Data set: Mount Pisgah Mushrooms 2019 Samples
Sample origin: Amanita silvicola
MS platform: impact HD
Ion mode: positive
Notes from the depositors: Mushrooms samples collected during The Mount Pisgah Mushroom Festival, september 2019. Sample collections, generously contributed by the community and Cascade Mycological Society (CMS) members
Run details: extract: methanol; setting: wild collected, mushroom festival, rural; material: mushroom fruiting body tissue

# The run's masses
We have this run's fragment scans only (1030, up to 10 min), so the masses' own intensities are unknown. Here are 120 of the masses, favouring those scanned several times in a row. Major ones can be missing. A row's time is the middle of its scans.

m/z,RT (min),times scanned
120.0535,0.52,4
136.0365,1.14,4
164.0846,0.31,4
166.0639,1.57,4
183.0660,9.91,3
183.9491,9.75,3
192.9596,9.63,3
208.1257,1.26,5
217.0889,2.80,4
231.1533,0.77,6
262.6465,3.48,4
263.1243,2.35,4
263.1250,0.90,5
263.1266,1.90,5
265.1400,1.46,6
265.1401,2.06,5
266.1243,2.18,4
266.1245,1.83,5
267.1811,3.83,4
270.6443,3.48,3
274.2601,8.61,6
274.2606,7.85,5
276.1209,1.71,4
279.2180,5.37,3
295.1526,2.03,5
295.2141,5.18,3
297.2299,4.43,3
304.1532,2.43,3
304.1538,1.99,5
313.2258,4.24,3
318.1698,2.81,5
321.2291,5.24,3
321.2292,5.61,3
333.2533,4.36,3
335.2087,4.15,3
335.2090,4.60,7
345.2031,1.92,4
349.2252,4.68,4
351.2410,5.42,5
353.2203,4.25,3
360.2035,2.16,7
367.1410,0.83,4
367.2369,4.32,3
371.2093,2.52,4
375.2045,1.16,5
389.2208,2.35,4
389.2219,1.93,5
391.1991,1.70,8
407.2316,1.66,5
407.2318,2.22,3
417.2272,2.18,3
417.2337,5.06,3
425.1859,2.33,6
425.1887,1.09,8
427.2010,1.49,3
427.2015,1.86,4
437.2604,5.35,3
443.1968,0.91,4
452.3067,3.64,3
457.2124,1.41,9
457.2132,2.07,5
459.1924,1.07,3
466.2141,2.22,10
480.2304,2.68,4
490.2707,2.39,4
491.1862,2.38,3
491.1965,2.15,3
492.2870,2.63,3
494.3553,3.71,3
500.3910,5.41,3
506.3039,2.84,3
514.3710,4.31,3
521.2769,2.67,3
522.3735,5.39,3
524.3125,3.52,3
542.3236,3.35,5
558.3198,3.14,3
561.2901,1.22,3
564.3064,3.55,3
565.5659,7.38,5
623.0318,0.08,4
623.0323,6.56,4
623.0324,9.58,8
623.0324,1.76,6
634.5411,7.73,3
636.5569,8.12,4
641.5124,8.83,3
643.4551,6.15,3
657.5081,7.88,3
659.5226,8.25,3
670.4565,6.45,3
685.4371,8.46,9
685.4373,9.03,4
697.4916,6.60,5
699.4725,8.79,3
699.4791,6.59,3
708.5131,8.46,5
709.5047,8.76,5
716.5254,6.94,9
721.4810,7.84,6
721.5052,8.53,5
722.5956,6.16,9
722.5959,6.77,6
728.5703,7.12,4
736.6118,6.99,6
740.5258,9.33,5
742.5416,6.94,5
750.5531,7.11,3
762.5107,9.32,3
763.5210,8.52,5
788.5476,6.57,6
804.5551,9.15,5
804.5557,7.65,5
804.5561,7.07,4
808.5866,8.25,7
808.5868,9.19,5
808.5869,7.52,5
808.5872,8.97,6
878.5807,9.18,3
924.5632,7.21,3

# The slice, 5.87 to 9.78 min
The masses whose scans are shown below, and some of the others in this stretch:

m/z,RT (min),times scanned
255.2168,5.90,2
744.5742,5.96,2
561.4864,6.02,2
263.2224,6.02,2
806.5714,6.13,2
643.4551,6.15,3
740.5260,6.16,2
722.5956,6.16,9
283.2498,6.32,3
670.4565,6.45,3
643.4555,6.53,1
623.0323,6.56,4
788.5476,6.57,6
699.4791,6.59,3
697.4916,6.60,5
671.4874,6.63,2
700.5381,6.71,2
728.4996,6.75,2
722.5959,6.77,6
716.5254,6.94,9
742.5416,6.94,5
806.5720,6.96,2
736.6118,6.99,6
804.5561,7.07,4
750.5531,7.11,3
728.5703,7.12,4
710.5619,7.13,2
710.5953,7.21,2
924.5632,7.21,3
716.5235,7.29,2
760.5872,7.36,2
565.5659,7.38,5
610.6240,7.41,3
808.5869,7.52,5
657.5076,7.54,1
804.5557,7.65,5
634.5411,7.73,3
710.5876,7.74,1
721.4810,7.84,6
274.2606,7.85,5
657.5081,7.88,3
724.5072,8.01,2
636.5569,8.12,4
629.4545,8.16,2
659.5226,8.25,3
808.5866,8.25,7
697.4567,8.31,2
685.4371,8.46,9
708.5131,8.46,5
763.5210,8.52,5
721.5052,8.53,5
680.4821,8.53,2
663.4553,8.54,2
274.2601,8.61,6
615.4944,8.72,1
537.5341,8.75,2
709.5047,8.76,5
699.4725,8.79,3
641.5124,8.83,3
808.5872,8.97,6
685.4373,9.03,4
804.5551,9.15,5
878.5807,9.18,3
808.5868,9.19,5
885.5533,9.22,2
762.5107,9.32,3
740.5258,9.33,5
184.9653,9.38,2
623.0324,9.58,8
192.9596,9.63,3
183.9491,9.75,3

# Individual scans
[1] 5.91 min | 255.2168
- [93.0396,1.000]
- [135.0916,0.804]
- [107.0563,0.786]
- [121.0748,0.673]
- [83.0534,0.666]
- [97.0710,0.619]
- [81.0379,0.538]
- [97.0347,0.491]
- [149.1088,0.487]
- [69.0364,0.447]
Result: No confident match or formula.

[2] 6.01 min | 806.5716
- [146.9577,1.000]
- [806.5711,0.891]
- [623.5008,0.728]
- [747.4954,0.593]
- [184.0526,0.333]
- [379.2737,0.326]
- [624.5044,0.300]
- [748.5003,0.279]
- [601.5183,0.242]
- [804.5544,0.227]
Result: Ion formula probably C46H81NO8P+.
Assigned peaks:
m/z 379.2737 C22H37NO4+•
m/z 601.5183 C39H69O4+
m/z 747.4954 C43H72O8P+
m/z 806.5711 C46H81NO8P+ (precursor)

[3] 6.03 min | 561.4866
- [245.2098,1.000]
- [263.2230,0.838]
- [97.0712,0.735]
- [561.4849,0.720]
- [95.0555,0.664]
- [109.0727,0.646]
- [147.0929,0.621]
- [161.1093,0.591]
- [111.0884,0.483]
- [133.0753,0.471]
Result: Small ions: 133.0753 C8H9N2+.

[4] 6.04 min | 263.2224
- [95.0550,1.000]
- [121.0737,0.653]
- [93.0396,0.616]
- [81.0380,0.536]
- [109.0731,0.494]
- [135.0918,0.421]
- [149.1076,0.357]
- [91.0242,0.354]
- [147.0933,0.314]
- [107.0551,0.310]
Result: Ion formula probably C14H31O4+. Possibly formed in the source. Some main peaks are unassigned, so the spectrum may be mixed.

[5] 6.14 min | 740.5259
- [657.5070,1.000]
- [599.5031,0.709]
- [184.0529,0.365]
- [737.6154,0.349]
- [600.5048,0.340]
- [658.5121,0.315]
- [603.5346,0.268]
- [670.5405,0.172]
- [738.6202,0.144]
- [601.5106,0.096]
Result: [M+H]+ of PE 36:4, C41H74NO8P (rule-based lipid annotation).
Assigned peaks:
m/z 599.5031 C39H67O4+
m/z 603.5346 C39H71O4+

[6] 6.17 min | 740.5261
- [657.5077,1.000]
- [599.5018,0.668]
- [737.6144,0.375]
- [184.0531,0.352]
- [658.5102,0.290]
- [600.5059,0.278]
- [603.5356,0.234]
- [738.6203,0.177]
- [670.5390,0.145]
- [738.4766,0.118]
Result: PE 36:4, C41H74NO8P, [M+H]+; phosphatidylethanolamine by its class-specific fragments. Only the total of carbons and double bonds is known.
Assigned peaks:
m/z 599.5018 C39H67O4+
m/z 603.5356 C39H71O4+

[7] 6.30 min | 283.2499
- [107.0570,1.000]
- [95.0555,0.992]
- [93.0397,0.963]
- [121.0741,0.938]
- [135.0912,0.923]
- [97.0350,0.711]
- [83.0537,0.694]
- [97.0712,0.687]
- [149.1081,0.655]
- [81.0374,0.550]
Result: Not annotated.

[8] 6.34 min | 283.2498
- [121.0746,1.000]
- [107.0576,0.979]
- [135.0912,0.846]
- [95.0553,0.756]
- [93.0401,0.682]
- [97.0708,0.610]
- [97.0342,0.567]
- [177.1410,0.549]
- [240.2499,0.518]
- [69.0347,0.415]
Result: No annotation.

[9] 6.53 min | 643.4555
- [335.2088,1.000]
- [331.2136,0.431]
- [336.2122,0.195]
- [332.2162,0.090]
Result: Ion formula probably C37H64NaO7+. A better scan would help confirm this.

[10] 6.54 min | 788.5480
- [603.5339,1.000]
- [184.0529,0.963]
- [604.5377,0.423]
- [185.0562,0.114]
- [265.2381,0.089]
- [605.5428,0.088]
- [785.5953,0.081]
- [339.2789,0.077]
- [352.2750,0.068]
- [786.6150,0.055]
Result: [M+H]+ of PS 36:2, C42H78NO10P (rule-based lipid annotation).
Assigned peaks:
m/z 603.5339 C39H71O4+

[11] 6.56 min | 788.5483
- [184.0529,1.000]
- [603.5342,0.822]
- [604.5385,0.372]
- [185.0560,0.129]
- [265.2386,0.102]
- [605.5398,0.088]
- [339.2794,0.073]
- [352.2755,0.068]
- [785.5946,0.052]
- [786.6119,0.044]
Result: Fragments are those of a phosphatidylserine. Mass fits PS 36:2, C42H78NO10P, as [M+H]+. Sum composition; the individual chains are not resolved.
Assigned peaks:
m/z 603.5342 C39H71O4+

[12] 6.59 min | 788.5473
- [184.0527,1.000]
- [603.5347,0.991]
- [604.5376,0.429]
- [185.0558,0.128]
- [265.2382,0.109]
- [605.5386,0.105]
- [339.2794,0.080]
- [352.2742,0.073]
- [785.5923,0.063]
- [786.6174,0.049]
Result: Level 3: PS 36:2 | C42H78NO10P | [M+H]+. Only the total of carbons and double bonds is known.
Assigned peaks:
m/z 603.5347 C39H71O4+

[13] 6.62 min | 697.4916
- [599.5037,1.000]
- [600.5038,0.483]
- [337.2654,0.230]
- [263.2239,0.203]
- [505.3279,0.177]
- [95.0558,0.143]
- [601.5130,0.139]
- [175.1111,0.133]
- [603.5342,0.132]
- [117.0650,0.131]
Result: Small ions: 117.0650 C4H9N2O2+.

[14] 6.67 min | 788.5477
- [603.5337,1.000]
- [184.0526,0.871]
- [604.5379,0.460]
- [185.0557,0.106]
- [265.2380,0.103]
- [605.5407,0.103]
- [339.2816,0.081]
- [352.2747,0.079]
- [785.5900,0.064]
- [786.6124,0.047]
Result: Lipid: PS 36:2 (C42H78NO10P, [M+H]+).
Assigned peaks:
m/z 603.5337 C39H71O4+

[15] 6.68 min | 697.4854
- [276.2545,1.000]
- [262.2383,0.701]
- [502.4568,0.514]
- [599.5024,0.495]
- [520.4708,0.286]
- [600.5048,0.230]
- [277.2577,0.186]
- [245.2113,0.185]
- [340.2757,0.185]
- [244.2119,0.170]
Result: Composition C39H70O8P+; not identified further. A better scan would help confirm this. Some main peaks are unassigned, so the spectrum may be mixed.

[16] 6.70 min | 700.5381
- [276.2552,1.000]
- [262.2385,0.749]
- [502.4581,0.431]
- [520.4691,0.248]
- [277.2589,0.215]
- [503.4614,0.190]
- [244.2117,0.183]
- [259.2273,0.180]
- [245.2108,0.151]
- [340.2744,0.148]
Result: Ion formula probably C39H74NO9+.
Assigned peaks:
m/z 245.2108 C14H29O3+
m/z 259.2273 C15H31O3+
m/z 262.2385 C14H32NO3+
m/z 340.2744 C24H36O+•

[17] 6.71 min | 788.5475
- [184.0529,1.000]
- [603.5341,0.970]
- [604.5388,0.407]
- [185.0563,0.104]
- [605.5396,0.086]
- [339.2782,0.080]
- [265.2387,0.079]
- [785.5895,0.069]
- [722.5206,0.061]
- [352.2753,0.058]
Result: Level 3: PS 36:2 | C42H78NO10P | [M+H]+.
Assigned peaks:
m/z 603.5341 C39H71O4+

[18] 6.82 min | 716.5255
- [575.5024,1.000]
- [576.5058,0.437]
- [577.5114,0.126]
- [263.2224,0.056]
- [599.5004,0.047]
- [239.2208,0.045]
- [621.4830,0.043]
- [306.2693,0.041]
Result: Level 3: PE 34:2 | C39H74NO8P | [M+H]+.
Assigned peaks:
m/z 263.2224 C14H31O4+
m/z 575.5024 C37H67O4+
m/z 621.4830 C34H70O7P+

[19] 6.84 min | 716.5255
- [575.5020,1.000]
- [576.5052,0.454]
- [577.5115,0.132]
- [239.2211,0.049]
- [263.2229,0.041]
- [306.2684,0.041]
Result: Level 3: PE 34:2 | C39H74NO8P | [M+H]+. Sum composition; the individual chains are not resolved.
Assigned peaks:
m/z 263.2229 C14H31O4+
m/z 575.5020 C37H67O4+

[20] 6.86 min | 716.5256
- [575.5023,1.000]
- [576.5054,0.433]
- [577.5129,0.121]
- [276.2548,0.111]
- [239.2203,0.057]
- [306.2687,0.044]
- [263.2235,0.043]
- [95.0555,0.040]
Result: Lipid: PE 34:2 (C39H74NO8P, [M+H]+).
Assigned peaks:
m/z 276.2548 C15H34NO3+
m/z 575.5023 C37H67O4+

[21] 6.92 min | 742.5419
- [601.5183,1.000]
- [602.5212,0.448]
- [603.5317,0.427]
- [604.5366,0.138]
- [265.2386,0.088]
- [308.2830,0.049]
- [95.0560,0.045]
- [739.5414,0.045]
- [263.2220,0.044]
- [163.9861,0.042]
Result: [M+H]+ of PE 36:3, C41H76NO8P (rule-based lipid annotation). Sum composition; the individual chains are not resolved.
Assigned peaks:
m/z 263.2220 C14H31O4+
m/z 601.5183 C39H69O4+
m/z 603.5317 C39H71O4+

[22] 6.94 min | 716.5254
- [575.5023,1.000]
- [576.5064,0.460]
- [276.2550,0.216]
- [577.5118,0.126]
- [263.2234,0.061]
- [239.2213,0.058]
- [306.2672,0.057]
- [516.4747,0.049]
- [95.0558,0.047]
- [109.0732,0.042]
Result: Lipid: PE 34:2 (C39H74NO8P, [M+H]+).
Assigned peaks:
m/z 575.5023 C37H67O4+

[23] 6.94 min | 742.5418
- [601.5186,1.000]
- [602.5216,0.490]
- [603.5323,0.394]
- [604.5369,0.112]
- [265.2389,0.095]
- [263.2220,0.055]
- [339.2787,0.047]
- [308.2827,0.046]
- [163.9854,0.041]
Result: PE 36:3, C41H76NO8P, [M+H]+; phosphatidylethanolamine by its class-specific fragments.
Assigned peaks:
m/z 263.2220 C14H31O4+
m/z 601.5186 C39H69O4+
m/z 603.5323 C39H71O4+

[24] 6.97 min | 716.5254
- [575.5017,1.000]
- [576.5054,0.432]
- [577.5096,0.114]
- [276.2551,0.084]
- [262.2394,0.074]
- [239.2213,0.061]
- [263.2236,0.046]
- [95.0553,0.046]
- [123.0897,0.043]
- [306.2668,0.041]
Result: phosphatidylethanolamine; PE 34:2; C39H74NO8P; [M+H]+.
Assigned peaks:
m/z 575.5017 C37H67O4+

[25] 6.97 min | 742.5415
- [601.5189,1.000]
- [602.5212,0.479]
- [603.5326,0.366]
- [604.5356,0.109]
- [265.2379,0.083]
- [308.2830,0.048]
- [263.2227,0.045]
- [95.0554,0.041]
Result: phosphatidylethanolamine; PE 36:3; C41H76NO8P; [M+H]+.
Assigned peaks:
m/z 263.2227 C14H31O4+
m/z 601.5189 C39H69O4+
m/z 603.5326 C39H71O4+

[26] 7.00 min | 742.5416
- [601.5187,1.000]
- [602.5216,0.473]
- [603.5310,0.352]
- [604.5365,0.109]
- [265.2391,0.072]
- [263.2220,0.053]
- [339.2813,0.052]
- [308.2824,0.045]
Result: Level 3: PE 36:3 | C41H76NO8P | [M+H]+. Sum composition; the individual chains are not resolved.
Assigned peaks:
m/z 263.2220 C14H31O4+
m/z 601.5187 C39H69O4+

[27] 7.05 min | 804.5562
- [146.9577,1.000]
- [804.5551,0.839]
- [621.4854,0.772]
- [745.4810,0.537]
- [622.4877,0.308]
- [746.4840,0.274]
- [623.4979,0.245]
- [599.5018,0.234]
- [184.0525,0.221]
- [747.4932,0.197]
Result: Ion formula probably C44H80NNaO8P+. A better scan would help confirm this.
Assigned peaks:
m/z 745.4810 C41H71NaO8P+
m/z 746.4840 C41H72NaO8P+•
m/z 747.4932 C41H73NaO8P+
m/z 804.5551 C44H80NNaO8P+ (precursor)

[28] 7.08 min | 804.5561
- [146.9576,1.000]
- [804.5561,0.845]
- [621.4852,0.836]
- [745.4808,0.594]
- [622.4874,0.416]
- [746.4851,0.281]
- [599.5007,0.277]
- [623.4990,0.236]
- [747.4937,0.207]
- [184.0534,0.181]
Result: Ion formula probably C44H80NNaO8P+. A better scan would help confirm this.
Assigned peaks:
m/z 745.4808 C41H71NaO8P+
m/z 747.4937 C41H73NaO8P+
m/z 804.5561 C44H80NNaO8P+ (precursor)

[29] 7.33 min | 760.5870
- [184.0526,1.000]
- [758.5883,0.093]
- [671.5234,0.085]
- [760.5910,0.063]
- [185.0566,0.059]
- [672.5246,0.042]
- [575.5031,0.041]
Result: Ion formula probably C42H83NO8P+.
Assigned peaks:
m/z 575.5031 C37H67O4+

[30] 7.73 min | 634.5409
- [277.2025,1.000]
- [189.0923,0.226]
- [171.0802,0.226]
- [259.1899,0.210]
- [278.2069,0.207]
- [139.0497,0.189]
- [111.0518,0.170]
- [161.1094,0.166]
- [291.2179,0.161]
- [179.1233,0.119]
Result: Small ions: 139.0497 C6H7N2O2+.

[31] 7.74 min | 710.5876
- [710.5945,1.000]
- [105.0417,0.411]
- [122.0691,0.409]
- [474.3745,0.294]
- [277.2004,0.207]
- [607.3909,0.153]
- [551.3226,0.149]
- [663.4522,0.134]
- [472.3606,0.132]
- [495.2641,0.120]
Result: Not annotated.

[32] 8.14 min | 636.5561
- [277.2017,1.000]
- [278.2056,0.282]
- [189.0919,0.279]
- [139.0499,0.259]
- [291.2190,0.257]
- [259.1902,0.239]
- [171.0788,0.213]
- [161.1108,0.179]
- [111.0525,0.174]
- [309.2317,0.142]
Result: Small ions: 139.0499 C6H7N2O2+.

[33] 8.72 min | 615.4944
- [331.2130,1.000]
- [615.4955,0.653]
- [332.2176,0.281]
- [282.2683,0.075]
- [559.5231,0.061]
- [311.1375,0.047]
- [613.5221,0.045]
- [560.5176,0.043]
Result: Candidate ion formulas, none certain: C34H67N2O7+ 0.08.

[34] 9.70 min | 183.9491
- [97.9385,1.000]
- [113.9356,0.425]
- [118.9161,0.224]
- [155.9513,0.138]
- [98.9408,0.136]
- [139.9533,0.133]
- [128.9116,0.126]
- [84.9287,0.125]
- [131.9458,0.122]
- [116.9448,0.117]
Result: Likely inorganic or metal-containing ion.

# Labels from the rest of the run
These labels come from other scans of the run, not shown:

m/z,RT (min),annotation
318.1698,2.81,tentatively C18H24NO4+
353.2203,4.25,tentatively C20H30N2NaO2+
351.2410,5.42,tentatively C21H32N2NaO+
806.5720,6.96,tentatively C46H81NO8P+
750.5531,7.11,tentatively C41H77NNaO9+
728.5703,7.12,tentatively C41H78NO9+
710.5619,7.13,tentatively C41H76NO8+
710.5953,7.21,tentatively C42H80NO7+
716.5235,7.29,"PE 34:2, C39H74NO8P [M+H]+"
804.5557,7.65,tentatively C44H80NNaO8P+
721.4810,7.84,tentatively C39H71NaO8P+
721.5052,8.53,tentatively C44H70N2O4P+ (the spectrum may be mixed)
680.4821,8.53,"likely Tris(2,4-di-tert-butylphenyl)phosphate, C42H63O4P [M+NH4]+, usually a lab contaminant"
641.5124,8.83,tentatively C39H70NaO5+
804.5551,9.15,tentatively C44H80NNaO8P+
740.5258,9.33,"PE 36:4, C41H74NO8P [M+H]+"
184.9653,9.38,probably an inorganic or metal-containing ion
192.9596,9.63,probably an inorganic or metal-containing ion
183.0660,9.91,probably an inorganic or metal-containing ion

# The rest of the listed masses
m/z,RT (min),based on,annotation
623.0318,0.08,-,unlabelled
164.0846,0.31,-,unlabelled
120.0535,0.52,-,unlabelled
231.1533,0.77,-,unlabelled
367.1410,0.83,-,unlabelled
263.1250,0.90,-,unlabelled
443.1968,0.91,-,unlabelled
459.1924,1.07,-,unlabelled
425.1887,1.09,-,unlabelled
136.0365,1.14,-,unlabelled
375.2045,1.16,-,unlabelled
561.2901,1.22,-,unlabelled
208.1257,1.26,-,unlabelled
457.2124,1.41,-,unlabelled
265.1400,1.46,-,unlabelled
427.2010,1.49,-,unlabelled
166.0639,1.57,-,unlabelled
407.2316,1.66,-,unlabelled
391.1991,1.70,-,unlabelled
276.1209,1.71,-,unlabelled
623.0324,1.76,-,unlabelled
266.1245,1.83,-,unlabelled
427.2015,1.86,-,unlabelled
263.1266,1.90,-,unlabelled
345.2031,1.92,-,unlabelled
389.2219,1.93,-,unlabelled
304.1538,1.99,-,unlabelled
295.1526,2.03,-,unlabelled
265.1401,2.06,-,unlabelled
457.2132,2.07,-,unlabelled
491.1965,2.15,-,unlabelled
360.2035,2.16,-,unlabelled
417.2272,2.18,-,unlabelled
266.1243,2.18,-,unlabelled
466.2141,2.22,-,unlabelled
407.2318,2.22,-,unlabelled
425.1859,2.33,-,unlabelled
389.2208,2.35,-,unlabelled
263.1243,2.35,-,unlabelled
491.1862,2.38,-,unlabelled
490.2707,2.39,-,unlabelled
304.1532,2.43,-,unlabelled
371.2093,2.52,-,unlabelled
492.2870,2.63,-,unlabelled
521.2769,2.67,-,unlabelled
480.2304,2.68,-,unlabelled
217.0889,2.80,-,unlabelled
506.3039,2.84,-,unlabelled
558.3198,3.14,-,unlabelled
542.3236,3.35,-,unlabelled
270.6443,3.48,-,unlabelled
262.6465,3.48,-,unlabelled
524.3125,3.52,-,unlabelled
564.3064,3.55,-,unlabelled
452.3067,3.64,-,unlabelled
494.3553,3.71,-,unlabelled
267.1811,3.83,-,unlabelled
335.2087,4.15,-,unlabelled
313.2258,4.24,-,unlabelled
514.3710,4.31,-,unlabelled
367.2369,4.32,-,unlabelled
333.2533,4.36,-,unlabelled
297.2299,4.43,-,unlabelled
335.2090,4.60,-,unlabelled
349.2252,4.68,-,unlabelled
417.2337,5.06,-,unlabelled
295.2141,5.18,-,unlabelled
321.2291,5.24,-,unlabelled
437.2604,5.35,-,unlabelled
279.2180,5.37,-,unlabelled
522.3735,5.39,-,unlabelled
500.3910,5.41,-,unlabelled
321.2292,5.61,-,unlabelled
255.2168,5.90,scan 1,unlabelled
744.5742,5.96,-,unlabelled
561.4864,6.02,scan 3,unlabelled
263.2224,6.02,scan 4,tentatively C14H31O4+ (the spectrum may be mixed)
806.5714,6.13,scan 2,tentatively C46H81NO8P+
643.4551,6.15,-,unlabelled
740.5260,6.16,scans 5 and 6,"PE 36:4, C41H74NO8P [M+H]+"
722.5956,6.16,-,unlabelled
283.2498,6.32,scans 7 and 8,unlabelled
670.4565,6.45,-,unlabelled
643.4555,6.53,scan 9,tentatively C37H64NaO7+
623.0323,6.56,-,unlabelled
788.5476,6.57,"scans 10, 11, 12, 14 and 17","PS 36:2, C42H78NO10P [M+H]+"
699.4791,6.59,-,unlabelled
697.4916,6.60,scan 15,probably C39H70O8P+ (the spectrum may be mixed)
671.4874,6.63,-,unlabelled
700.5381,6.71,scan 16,tentatively C39H74NO9+
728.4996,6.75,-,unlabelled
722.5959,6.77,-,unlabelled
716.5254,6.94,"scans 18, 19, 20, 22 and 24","PE 34:2, C39H74NO8P [M+H]+"
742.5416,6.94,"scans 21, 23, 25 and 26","PE 36:3, C41H76NO8P [M+H]+"
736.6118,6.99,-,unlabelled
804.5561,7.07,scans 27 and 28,tentatively C44H80NNaO8P+
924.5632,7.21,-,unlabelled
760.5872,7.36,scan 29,tentatively C42H83NO8P+
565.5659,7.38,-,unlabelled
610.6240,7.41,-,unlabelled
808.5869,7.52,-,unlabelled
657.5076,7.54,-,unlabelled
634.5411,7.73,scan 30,unlabelled
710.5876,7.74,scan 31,unlabelled
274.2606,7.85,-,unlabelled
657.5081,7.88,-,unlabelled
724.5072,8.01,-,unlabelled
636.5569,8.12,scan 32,unlabelled
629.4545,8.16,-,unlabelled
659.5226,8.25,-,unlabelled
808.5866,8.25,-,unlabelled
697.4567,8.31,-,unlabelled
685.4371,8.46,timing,"probably [M+Na]+ of the molecule that gives 680.4821 (likely Tris(2,4-di-tert-butylphenyl)phosphate), usually a lab contaminant"
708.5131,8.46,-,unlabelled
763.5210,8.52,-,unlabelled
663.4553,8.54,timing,"probably [M+H]+ of the molecule that gives 680.4821 (likely Tris(2,4-di-tert-butylphenyl)phosphate), usually a lab contaminant"
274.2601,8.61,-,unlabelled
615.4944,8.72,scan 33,unlabelled
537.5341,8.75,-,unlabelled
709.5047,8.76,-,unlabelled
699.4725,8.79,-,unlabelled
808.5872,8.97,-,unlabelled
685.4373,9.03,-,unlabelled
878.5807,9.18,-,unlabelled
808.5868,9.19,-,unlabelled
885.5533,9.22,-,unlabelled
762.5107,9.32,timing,probably [M+Na]+ of the molecule that gives 740.5258 (PE 36:4)
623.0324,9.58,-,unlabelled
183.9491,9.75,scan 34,probably an inorganic or metal-containing ion

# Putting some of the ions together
- At 8.53 min, 3 masses probably come from one molecule, likely Tris(2,4-di-tert-butylphenyl)phosphate (C42H63O4P), usually a lab contaminant: 680.4821 [M+NH4]+, 663.4553 [M+H]+ and 685.4371 [M+Na]+.
- At 9.33 min, 2 masses probably come from one molecule, PE 36:4 (C41H74NO8P): 740.5258 [M+H]+ and 762.5107 [M+Na]+.